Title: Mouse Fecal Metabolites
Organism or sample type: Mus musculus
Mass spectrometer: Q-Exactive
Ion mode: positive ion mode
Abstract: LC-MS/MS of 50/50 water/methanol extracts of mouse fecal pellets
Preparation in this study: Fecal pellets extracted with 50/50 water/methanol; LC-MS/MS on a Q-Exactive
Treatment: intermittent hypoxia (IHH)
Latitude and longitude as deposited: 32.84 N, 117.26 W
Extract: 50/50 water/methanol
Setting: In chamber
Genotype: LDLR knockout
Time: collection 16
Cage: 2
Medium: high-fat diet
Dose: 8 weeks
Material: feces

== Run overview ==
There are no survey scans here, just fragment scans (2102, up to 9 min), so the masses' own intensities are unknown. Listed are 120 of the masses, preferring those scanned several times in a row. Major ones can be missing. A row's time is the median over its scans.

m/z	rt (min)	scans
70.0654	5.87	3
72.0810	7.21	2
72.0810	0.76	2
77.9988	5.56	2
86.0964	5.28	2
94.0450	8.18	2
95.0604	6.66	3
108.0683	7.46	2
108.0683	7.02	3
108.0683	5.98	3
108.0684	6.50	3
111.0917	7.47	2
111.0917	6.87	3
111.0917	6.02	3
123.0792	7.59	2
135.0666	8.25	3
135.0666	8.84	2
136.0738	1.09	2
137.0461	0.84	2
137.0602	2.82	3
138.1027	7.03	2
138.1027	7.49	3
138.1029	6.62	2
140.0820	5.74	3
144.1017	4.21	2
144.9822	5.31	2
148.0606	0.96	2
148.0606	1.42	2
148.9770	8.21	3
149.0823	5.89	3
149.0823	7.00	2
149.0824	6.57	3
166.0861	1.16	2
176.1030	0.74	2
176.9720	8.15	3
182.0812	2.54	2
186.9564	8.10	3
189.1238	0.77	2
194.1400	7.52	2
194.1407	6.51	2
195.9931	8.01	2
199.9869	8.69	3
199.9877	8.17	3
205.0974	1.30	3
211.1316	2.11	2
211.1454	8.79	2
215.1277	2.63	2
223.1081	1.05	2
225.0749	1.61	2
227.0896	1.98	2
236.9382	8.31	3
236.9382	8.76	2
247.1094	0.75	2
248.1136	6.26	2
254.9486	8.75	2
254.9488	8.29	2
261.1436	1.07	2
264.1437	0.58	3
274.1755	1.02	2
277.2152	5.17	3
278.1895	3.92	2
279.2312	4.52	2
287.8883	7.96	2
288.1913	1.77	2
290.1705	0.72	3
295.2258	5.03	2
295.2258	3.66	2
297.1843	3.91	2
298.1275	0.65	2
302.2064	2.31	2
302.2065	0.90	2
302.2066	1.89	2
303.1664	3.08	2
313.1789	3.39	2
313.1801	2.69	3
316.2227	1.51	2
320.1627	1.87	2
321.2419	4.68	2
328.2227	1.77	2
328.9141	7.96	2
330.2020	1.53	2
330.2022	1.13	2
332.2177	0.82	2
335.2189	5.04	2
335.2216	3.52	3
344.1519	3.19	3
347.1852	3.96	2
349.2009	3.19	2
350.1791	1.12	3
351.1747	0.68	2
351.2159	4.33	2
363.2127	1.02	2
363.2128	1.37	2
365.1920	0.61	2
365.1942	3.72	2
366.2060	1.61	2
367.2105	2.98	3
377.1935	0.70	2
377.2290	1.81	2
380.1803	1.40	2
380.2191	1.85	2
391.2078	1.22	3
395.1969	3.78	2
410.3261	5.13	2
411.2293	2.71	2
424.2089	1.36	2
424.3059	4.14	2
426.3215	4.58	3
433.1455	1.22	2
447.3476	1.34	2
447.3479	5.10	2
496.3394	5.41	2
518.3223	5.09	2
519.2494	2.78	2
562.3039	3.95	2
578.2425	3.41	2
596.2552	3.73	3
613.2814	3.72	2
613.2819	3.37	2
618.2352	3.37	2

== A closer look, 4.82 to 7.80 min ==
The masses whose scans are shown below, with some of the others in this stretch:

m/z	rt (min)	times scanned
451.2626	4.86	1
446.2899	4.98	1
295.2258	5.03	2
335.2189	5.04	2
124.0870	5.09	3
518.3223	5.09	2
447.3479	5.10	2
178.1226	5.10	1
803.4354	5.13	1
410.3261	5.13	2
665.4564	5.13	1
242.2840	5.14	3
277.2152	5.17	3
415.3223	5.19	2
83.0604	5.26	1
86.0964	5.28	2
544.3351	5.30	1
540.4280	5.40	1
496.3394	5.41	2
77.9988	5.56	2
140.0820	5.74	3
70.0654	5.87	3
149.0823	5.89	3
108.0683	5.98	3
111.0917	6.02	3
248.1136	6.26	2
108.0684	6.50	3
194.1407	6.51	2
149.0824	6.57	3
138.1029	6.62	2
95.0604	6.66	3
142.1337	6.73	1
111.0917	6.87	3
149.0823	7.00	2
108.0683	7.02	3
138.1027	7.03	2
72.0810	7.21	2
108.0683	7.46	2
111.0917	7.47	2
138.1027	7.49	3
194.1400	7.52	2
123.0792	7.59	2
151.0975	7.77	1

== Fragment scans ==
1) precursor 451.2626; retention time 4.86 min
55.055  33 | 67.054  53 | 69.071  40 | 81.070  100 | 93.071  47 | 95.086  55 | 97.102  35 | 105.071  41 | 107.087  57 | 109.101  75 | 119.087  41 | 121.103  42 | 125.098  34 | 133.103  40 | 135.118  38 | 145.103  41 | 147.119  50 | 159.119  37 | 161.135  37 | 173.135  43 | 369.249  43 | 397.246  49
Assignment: Fragments with one fitting formula: 109.101 C8H13+, 95.086 C7H11+, 93.071 C7H9+, 81.070 C6H9+, 67.054 C5H7+. Formula: undetermined. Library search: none.

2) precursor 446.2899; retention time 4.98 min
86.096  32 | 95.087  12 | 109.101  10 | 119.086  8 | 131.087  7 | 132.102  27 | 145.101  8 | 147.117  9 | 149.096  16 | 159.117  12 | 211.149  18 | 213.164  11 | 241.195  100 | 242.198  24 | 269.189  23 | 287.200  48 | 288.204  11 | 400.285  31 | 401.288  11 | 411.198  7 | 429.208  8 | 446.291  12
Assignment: Neutral losses: CH2O2 to 400.285. Fragments: 400.285 C25H38NO3+, 287.200 C19H27O2+, 241.195 C18H25+, 86.096 C5H12N+. C26H40NO5+; most likely C26H39NO5 as [M+H]+. No structure assigned. (p = 0.78)

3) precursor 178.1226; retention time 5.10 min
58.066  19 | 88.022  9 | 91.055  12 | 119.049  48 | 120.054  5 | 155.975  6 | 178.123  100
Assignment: Assigned ions: 119.049 C8H7O+, 91.055 C7H7+, 58.066 C3H8N+. The ion is C11H16NO+. (p = 1.00).
Structure candidates for C11H16NO [M]+, most likely first:
  (3-formylphenyl)methyl-trimethylazanium, C[N+](C)(C)Cc1cccc(C=O)c1 0.28
  (2-formylphenyl)methyl-trimethylazanium, C[N+](C)(C)Cc1ccccc1C=O 0.27
  trimethyl(phenacyl)azanium, C[N+](C)(C)CC(=O)c1ccccc1 0.16
  (4-formylphenyl)methyl-trimethylazanium, C[N+](C)(C)Cc1ccc(C=O)cc1 0.04
  something else 0.25

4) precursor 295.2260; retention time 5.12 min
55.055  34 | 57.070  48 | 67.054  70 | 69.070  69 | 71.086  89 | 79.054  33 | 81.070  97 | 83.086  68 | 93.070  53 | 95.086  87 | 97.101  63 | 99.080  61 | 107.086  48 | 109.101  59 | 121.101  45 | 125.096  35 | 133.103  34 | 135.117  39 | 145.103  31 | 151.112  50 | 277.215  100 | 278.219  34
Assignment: Fragment formulas: 277.215 C18H29O2+, 81.070 C6H9+, 71.086 C5H11+. The ion is C18H31O3+. (p = 1.00)

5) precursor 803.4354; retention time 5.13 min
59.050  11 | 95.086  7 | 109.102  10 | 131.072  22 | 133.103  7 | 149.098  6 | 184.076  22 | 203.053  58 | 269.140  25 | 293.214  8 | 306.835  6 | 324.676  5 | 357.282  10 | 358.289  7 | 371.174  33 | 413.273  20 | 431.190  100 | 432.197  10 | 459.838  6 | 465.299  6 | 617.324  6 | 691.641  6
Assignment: Fragments with one fitting formula: 109.102 C8H13+, 95.086 C7H11+, 59.050 C3H7O+. Formula: undetermined. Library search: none.

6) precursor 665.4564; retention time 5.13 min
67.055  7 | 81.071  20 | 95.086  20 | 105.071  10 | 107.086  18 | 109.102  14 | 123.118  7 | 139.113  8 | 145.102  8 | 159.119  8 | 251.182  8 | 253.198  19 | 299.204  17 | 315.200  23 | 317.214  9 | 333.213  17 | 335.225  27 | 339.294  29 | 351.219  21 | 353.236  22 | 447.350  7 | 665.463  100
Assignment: Fragments with one fitting formula: 109.102 C8H13+, 107.086 C8H11+, 105.071 C8H9+, 95.086 C7H11+, 81.071 C6H9+. Formula: undetermined. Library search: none.

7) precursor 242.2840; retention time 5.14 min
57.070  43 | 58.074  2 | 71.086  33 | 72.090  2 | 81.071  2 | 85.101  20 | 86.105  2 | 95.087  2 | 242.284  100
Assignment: Assigned product ions: 85.101 C6H13+, 71.086 C5H11+, 57.070 C4H9+. The ion is C16H36N+. (p = 1.00) Class: Organonitrogen compounds.

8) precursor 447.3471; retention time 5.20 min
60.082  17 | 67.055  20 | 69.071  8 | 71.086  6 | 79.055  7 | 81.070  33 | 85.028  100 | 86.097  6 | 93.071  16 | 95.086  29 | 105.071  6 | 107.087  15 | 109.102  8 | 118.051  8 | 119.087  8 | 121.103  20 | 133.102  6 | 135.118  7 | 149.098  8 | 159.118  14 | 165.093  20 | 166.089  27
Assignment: Assigned product ions: 95.086 C7H11+, 85.028 C4H5O2+, 81.070 C6H9+, 67.055 C5H7+. The ion is C28H47O4+. (p = 0.98)

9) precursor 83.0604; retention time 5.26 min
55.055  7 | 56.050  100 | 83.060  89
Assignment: The ion is C4H7N2+. Possibly formed in the source. (p = 0.92)

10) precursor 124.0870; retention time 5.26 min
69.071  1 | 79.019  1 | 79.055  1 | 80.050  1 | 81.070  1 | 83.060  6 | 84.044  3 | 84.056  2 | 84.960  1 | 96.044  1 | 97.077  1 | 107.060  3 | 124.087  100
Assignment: The ion is C6H10N3+. (p = 1.00) Class: Diazines.

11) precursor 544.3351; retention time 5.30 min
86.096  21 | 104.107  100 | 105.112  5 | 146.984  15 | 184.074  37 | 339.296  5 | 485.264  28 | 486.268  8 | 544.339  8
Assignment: Fragments: 485.264 C23H43NaO7P+, 104.107 C5H14NO+. [M+Na]+ of C26H52NO7P. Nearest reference: LPC 18:1; the fit is partial. The chain is known only by its carbons and double bonds. (lysophosphatidylcholine)

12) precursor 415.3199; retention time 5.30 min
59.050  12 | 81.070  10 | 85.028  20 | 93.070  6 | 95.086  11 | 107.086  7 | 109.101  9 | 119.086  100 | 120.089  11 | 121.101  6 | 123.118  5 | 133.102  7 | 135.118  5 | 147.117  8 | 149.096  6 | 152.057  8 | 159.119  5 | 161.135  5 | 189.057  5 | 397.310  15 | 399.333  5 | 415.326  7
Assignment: Fragments: 397.310 C27H41O2+, 119.086 C9H11+, 95.086 C7H11+, 85.028 C4H5O2+, 81.070 C6H9+, 59.050 C3H7O+. The ion is C27H43O3+. (p = 1.00)

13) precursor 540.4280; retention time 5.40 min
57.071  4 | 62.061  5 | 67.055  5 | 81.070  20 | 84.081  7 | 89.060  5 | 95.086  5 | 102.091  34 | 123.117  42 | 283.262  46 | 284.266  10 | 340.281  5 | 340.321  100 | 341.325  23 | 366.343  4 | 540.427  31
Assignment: Peaks explained: 340.321 C21H42NO2+, 283.262 C18H35O2+, 123.117 C9H15+, 102.091 C5H12NO+. C31H58NO6+; most likely C31H57NO6 as [M+H]+. No structure assigned. (p = 0.78). Class: Fatty Acyls.
Structure candidates for C31H57NO6 [M+H]+, most likely first:
  CCCCCCCCCCCCCCCC(=O)OCCN1C(C)(C)CC(OC(=O)CCC(=O)O)CC1(C)C (in silico) 0.23
  something else 0.77

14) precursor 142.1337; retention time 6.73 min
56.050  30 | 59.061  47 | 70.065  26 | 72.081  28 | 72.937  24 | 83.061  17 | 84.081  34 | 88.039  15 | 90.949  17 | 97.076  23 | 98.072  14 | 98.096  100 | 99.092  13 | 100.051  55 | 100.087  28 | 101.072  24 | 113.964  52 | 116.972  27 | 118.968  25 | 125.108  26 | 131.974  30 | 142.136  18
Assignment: Assigned ions: 100.087 C4H10N3+, 98.096 C6H12N+, 84.081 C5H10N+, 72.081 C4H10N+, 59.061 C2H7N2+, 56.050 C3H6N+. The ion is C7H16N3+. (p = 0.96)

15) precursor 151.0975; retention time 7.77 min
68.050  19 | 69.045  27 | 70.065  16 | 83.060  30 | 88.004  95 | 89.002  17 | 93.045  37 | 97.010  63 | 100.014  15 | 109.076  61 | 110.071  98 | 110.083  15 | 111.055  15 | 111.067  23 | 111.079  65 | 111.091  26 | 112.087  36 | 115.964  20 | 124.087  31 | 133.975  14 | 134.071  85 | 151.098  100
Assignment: The ion is C7H11N4+. (p = 0.98)

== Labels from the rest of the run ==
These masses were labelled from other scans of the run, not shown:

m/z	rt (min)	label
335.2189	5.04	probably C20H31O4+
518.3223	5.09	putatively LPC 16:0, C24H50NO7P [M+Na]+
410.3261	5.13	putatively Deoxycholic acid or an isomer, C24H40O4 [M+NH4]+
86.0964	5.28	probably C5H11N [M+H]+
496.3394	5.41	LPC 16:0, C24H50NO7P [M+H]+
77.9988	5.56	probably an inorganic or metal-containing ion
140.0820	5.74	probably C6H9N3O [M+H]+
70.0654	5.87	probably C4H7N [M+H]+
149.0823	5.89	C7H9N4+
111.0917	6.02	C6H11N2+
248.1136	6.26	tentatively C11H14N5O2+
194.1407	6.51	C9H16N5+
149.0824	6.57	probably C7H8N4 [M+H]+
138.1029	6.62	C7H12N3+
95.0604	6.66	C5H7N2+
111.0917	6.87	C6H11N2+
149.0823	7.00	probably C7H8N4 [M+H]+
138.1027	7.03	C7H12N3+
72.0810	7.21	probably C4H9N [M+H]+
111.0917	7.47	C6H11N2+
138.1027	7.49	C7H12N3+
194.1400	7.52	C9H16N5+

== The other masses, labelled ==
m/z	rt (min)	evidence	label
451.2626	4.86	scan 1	unknown
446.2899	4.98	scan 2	probably C26H39NO5 [M+H]+
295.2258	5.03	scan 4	C18H31O3+
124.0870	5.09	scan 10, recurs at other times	C6H10N3+ (perhaps background, or a peak's tail)
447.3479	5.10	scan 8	C28H47O4+
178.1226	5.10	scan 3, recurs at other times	C11H16NO+ (perhaps background, or a peak's tail)
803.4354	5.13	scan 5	unknown
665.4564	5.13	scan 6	unknown
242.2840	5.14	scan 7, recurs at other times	C16H36N+ (perhaps background, or a peak's tail)
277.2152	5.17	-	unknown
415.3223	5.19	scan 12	C27H43O3+
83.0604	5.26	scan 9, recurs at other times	C4H7N2+ (perhaps background, or a peak's tail)
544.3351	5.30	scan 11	tentatively LPC 18:1 or an isomer, C26H52NO7P [M+Na]+
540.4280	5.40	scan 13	probably C31H57NO6 [M+H]+
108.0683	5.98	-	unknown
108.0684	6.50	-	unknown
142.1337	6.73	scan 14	C7H16N3+
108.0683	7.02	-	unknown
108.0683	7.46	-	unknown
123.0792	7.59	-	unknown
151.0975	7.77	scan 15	C7H11N4+